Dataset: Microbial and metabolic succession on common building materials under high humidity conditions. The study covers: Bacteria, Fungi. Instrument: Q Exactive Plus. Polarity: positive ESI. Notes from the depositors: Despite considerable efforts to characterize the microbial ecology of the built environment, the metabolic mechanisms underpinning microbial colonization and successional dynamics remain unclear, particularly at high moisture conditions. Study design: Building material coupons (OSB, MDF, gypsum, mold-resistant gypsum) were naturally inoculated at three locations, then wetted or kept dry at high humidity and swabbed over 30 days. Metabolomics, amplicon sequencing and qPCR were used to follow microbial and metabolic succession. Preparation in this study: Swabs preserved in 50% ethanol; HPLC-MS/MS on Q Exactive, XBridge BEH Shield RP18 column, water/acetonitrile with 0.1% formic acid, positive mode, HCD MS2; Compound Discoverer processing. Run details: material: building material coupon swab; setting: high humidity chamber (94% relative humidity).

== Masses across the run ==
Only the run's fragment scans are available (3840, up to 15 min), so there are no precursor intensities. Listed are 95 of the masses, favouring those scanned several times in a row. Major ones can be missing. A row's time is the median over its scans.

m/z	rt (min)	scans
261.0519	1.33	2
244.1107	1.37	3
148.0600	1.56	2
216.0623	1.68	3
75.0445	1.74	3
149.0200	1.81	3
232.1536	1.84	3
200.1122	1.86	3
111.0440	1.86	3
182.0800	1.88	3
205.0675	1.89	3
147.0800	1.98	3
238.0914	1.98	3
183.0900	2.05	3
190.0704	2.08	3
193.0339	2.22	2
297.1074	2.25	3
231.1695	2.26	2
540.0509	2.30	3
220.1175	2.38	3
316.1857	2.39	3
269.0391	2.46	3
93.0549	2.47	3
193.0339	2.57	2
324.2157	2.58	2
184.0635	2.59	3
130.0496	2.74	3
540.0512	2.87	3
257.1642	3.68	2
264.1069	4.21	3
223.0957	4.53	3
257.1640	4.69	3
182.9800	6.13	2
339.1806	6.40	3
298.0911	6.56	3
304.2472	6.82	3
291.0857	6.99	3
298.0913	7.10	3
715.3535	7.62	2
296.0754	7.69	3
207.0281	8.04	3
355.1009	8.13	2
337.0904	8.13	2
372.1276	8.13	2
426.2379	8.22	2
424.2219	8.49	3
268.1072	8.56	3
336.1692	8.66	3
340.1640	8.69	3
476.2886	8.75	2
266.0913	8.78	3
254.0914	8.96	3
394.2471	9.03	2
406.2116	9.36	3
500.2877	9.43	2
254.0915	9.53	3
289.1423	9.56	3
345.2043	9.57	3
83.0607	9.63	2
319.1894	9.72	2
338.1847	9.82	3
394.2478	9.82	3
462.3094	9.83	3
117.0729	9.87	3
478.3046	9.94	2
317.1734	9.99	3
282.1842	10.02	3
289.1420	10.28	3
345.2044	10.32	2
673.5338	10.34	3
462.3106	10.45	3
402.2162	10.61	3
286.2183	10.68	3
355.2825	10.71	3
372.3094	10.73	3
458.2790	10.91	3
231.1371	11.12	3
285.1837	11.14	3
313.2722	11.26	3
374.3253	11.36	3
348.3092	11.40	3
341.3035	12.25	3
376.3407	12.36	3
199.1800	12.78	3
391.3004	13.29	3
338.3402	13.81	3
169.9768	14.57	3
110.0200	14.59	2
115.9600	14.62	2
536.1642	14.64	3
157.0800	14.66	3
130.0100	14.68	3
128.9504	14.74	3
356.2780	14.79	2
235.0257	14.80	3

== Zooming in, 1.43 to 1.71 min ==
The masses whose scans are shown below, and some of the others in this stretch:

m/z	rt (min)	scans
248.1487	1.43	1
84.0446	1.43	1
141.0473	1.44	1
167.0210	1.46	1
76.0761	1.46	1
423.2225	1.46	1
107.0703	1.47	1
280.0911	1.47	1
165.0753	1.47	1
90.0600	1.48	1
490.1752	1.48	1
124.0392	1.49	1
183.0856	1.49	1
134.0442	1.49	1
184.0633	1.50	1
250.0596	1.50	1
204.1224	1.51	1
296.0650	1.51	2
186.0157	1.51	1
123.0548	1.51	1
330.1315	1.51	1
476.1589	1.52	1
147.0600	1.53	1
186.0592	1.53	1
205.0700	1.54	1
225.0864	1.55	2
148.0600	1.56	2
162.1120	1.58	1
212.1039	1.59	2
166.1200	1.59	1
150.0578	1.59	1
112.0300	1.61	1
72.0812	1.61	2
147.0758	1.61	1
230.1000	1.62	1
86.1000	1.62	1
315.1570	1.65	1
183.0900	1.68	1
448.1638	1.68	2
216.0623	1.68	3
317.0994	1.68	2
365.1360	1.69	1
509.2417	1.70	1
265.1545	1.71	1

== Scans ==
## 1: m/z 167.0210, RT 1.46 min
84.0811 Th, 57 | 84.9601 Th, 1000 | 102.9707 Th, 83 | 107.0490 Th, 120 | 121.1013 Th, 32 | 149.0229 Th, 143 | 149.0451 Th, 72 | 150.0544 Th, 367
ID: Probably not a sample metabolite as such: calcium adduct ion, CaC2H8N4ONa+.

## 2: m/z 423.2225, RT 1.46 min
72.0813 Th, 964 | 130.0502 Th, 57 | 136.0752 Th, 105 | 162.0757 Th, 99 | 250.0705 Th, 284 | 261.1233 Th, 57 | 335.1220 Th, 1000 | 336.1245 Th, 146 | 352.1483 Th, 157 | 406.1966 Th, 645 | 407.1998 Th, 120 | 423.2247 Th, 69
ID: Ion formula probably C20H31N4O6+.
Peaks:
  423.2247 C20H31N4O6+ precursor
  406.1966 C20H28N3O6+ (NH3 lost)
  261.1233 C14H17N2O3+
  250.0705 C12H12NO5+
  162.0757 C6H12NO4+
  136.0752 C8H10NO+
  130.0502 C5H8NO3+
  72.0813 C4H10N+

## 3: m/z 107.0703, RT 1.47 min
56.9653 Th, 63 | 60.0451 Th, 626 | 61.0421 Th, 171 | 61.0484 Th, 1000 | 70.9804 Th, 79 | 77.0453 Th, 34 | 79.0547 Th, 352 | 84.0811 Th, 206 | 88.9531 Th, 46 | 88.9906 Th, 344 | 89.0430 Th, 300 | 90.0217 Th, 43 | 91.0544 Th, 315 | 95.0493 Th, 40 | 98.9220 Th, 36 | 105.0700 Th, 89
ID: Fragments with one fitting formula: 84.0811 C5H10N+, 60.0451 C2H6NO+. Commonly read as 84.0811 (lysine or pipecolate immonium), though other structures fit. Formula: undetermined. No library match.

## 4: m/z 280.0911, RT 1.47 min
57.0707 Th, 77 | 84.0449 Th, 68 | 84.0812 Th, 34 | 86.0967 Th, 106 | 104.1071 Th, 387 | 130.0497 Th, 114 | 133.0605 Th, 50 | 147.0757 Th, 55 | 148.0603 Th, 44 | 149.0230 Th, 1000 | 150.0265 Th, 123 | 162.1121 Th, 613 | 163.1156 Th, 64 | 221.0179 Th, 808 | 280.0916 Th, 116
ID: [M+Na]+ of C8H20NO6P, probably Glycero-3-phosphocholine, C[N+](C)(C)CCOP(=O)([O-])OCC(O)CO.
Peaks:
  280.0916 C8H20NNaO6P+ precursor
  221.0179 C5H11NaO6P+ (*CCOP(=O)([O-])OCC(O)CO)
  162.1121 C7H16NO3+
  130.0497 C5H8NO3+
  104.1071 C5H14NO+ choline
  86.0967 C5H12N+
  84.0449 C4H6NO+
  57.0707 C4H9+
Candidates for C8H20NO6P [M+Na]+, with the chance of each:
  Glycero-3-phosphocholine, C[N+](C)(C)CCOP(=O)([O-])OCC(O)CO: 87%
  beta-glycerylphosphocholine, C[N+](C)(C)CCOP(=O)([O-])OC(CO)CO: 4%
  other: 9%

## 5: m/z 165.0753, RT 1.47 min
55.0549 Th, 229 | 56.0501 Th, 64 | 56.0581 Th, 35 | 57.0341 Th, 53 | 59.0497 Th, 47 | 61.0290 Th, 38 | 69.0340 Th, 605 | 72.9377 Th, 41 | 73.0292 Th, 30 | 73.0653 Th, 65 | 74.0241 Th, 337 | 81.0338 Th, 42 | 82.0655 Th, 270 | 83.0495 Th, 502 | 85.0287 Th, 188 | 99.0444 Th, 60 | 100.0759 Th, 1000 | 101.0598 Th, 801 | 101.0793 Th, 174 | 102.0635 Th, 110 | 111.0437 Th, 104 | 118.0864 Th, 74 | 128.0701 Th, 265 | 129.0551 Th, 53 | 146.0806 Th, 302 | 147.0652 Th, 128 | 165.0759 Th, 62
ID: Ion C6H13O5+, likely [M+H]+ of C6H12O5; structure open.
Peaks:
  165.0759 C6H13O5+ precursor
  147.0652 C6H11O4+ (H2O lost)
  129.0551 C6H9O3+ (2 H2O lost)
  111.0437 C6H7O2+ (3 H2O lost)
  101.0598 C5H9O2+ (CH2O2 + H2O lost)
  99.0444 C5H7O2+
  85.0287 C4H5O2+
  83.0495 C5H7O+
  81.0338 C5H5O+
  73.0653 C4H9O+ (C2H4O4 lost)
  69.0340 C4H5O+
  59.0497 C3H7O+
  57.0341 C3H5O+
  55.0549 C4H7+
Candidates for C6H12O5 [M+H]+, with the chance of each:
  2-[(1R)-1,2-dihydroxyethyl]oxolane-3,4-diol, OCC(O)C1OCC(O)C1O: 12%
  1,5-anhydro-glucitol, OCC1OCC(O)C(O)C1O: 6%
  6-(hydroxymethyl)oxane-2,3,5-triol, OCC1OC(O)C(O)CC1O: 4%
  Arabino-2-deoxyhexose, OCC1OC(O)CC(O)C1O: 3%
  other: 75%

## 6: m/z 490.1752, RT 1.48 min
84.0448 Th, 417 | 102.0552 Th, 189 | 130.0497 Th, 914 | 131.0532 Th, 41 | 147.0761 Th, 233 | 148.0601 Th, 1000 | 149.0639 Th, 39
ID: Probably not a sample metabolite as such: magnesium adduct ion, MgC17H30N4O11+.

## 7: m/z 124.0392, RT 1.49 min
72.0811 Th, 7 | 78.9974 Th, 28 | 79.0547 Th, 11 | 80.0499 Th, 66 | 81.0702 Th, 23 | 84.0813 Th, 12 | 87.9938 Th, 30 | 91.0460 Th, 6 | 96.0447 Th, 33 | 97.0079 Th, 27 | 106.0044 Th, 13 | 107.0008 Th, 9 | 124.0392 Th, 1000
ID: Tentatively nicotinic acid, O=C(O)c1cccnc1 or a related isomer (C6H5NO2, [M+H]+). Likely class: Pyridines and derivatives.
Peaks:
  124.0392 C6H6NO2+ precursor
  96.0447 C5H6NO+ (CO lost)
  80.0499 C5H6N+ (CO2 lost)
Candidates for C6H5NO2 [M+H]+, with the chance of each:
  nicotinic acid, O=C(O)c1cccnc1: 19%
  Isonicotinic acid, O=C(O)c1ccncc1: 15%
  other: 66%

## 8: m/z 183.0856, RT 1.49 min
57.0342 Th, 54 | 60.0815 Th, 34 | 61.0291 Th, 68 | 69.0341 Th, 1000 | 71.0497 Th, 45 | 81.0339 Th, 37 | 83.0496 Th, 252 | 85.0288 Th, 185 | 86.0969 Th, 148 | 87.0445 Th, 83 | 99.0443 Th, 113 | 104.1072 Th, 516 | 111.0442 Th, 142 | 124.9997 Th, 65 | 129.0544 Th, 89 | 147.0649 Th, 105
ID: Neutral losses: 2 H2O to 147.0649. Fragments with one fitting formula: 104.1072 C5H14NO+, 83.0496 C5H7O+, 69.0341 C4H5O+, 61.0291 C2H5O2+, 57.0342 C3H5O+. Commonly read as 104.1072 (choline), though other structures fit. Formula: undetermined. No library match.

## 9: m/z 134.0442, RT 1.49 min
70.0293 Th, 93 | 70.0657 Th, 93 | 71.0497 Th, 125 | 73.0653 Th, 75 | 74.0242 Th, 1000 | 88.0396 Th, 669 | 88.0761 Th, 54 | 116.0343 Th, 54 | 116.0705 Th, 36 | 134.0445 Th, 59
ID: Ion formula C4H8NO4+; adduct and structure open.
Peaks:
  134.0445 C4H8NO4+ precursor
  116.0343 C4H6NO3+ (H2O lost)
  88.0396 C3H6NO2+ (CH2O2 lost)
  74.0242 C2H4NO2+ (C2H4O2 lost)
  70.0293 C3H4NO+ (CH2O2 + H2O lost)

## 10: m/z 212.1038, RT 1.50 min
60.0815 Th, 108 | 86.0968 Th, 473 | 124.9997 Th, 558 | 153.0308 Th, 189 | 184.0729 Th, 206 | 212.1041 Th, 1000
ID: [M]+ of C7H19NO4P, probably 2-[ethoxy(hydroxy)phosphoryl]oxyethyl-trimethylazanium, CCOP(=O)(O)OCC[N+](C)(C)C.
Peaks:
  212.1041 C7H19NO4P+ precursor
  184.0729 C5H15NO4P+ phosphocholine head group
  153.0308 C4H10O4P+ (*CCOP(=O)(O)OCC)
  124.9997 C2H6O4P+ (C5H13N lost)
  86.0968 C5H12N+
  60.0815 C3H10N+ protonated trimethylamine
Candidates for C7H19NO4P [M]+, with the chance of each:
  2-[ethoxy(hydroxy)phosphoryl]oxyethyl-trimethylazanium, CCOP(=O)(O)OCC[N+](C)(C)C: 79%
  other: 21%

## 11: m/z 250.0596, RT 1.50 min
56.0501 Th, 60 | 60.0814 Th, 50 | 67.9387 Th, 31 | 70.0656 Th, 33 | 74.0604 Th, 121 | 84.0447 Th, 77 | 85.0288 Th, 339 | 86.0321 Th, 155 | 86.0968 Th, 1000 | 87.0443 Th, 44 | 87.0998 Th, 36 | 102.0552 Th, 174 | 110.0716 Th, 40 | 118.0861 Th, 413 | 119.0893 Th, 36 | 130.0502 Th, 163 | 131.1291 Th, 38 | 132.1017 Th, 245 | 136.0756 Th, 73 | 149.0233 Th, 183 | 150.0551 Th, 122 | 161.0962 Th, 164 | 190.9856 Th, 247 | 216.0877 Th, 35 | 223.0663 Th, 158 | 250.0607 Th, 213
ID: Ion formula C7H18KNO4P+; adduct and structure open. Another ion of the same compound would help confirm this.

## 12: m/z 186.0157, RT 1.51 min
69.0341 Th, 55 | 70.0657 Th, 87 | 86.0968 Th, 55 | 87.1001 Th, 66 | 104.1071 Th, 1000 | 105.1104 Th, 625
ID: Ion formula probably C5H9KNO4+. Another ion of the same compound would help confirm this. Some main peaks are unassigned, so the spectrum may be mixed.

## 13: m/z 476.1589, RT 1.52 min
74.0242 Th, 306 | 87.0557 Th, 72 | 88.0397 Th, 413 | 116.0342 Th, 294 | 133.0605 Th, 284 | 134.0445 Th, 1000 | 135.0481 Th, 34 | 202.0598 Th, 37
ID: Fragments with one fitting formula: 116.0342 C4H6NO3+, 88.0397 C3H6NO2+, 87.0557 C3H7N2O+, 74.0242 C2H4NO2+. Formula candidates: C29H22N3O4+ 0.41; C21H26N5O6S+ 0.12. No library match.

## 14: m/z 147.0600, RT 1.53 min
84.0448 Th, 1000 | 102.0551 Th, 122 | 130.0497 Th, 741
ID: Fragments with one fitting formula: 84.0448 C4H6NO+. Commonly read as 84.0448 (glutamate or glutamine fragment), though other structures fit. Formula: undetermined. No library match.

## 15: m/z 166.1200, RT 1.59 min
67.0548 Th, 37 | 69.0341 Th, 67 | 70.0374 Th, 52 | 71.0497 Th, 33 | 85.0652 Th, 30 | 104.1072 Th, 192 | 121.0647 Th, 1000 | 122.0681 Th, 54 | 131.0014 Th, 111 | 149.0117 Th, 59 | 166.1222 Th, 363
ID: Fragments with one fitting formula: 104.1072 C5H14NO+. Commonly read as 104.1072 (choline), though other structures fit. Formula: undetermined. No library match.

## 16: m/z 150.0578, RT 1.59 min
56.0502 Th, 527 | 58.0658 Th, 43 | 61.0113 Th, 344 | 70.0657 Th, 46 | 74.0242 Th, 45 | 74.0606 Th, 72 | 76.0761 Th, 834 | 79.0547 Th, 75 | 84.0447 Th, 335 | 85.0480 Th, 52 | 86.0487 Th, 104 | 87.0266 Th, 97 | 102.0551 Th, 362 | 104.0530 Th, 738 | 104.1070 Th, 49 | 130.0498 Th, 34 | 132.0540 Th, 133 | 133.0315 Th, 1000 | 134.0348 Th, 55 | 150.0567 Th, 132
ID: Formula C5H11NO2S, ion [M+H]+. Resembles Methionine (S(C)CCC(N)C(=O)O) but not peak for peak; possibly an isomer.
Peaks:
  150.0567 C5H12NO2S+ precursor
  133.0315 C5H9O2S+ (NH3 lost)
  104.0530 C4H10NS+ (CH2O2 lost)
  102.0551 C4H8NO2+ (CH4S lost)
  87.0266 C4H7S+ (CH5NO2 lost)
  84.0447 C4H6NO+
  74.0606 C3H8NO+ (C2H4OS lost)
  74.0242 C2H4NO2+ (C3H8S lost)
  61.0113 C2H5S+ (C3H7NO2 lost)
  56.0502 C3H6N+ (C2H6O2S lost)

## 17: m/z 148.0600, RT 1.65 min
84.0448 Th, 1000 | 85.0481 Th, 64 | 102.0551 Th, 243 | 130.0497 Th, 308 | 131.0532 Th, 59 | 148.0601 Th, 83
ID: Level 2: glutamic acid | C5H9NO4 | [M+H]+ | C(CC(=O)O)C(N)C(=O)O.
Peaks:
  148.0601 C5H10NO4+ precursor
  130.0497 C5H8NO3+ (H2O lost)
  102.0551 C4H8NO2+ (CH2O2 lost)
  84.0448 C4H6NO+ (CH2O2 + H2O lost)

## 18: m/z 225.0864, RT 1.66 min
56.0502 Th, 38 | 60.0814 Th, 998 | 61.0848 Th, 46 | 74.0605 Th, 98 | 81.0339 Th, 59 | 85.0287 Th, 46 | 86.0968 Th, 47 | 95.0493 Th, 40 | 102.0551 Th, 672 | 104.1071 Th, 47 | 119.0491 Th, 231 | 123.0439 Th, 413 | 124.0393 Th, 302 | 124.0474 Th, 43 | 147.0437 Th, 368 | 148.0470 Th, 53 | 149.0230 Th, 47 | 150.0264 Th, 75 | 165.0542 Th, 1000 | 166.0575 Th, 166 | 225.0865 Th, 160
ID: Ion formula C10H13N2O4+; adduct and structure open.
Peaks:
  225.0865 C10H13N2O4+ precursor
  165.0542 C9H9O3+ (CH4N2O lost)
  149.0230 C8H5O3+ (C2H8N2O lost)
  147.0437 C9H7O2+ (CH6N2O2 lost)
  124.0393 C6H6NO2+
  123.0439 C7H7O2+
  119.0491 C8H7O+
  102.0551 C4H8NO2+
  95.0493 C6H7O+
  85.0287 C4H5O2+
  81.0339 C5H5O+
  74.0605 C3H8NO+

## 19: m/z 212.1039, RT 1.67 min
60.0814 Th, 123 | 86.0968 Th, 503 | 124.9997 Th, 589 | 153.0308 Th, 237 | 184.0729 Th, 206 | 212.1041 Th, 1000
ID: [M]+ of C7H19NO4P, probably 2-[ethoxy(hydroxy)phosphoryl]oxyethyl-trimethylazanium, CCOP(=O)(O)OCC[N+](C)(C)C.
Peaks:
  212.1041 C7H19NO4P+ precursor
  184.0729 C5H15NO4P+ phosphocholine head group
  153.0308 C4H10O4P+ (*CCOP(=O)(O)OCC)
  124.9997 C2H6O4P+ (C5H13N lost)
  86.0968 C5H12N+
  60.0814 C3H10N+ protonated trimethylamine
Candidates for C7H19NO4P [M]+, with the chance of each:
  2-[ethoxy(hydroxy)phosphoryl]oxyethyl-trimethylazanium, CCOP(=O)(O)OCC[N+](C)(C)C: 79%
  other: 21%

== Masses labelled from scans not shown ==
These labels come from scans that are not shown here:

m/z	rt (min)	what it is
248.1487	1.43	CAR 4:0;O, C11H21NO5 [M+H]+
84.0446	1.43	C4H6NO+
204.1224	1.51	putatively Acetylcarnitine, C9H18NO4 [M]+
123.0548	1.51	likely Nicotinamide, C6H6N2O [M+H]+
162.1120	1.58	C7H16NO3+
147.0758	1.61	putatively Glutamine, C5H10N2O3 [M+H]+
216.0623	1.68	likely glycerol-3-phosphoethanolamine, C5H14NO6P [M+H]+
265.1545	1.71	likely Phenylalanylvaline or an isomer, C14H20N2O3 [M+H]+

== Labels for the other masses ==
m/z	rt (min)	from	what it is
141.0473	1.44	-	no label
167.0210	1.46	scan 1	probably a calcium adduct ion
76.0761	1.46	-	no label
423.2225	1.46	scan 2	tentatively C20H31N4O6+
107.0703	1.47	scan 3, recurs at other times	no label (perhaps background, or a peak's tail)
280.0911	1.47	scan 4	likely Glycero-3-phosphocholine, C8H20NO6P [M+Na]+
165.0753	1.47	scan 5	probably C6H12O5 [M+H]+
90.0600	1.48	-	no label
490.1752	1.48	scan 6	probably a magnesium adduct ion
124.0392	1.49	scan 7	tentatively nicotinic acid or an isomer, C6H5NO2 [M+H]+
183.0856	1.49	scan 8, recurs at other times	no label (perhaps background, or a peak's tail)
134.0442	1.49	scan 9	C4H8NO4+
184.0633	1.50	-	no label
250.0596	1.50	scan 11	probably C7H18KNO4P+
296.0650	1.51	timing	probably [M+K]+ of the molecule that gives 280.0911 (likely Glycero-3-phosphocholine)
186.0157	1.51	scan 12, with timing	probably [M+K]+ of the molecule that gives 148.0600 (putatively glutamic acid)
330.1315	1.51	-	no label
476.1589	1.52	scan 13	no label
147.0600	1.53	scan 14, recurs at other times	no label (perhaps background, or a peak's tail)
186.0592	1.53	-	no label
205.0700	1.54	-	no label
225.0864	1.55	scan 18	C10H13N2O4+
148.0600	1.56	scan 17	putatively glutamic acid, C5H9NO4 [M+H]+
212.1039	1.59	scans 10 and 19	likely 2-[ethoxy(hydroxy)phosphoryl]oxyethyl-trimethylazanium, C7H19NO4P [M]+
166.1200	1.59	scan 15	no label
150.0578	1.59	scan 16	tentatively Methionine or an isomer, C5H11NO2S [M+H]+
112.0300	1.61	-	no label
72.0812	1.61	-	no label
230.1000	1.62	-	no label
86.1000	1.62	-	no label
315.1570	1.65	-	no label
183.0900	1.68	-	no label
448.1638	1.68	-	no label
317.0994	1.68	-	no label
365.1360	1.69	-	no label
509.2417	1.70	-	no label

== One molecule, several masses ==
- At 1.47 min, 2 masses probably come from one molecule, likely Glycero-3-phosphocholine (C8H20NO6P): 280.0911 [M+Na]+ and 296.0650 [M+K]+.
- At 1.56 min, 2 masses probably come from one molecule, putatively glutamic acid (C5H9NO4): 148.0600 [M+H]+ and 186.0157 [M+K]+.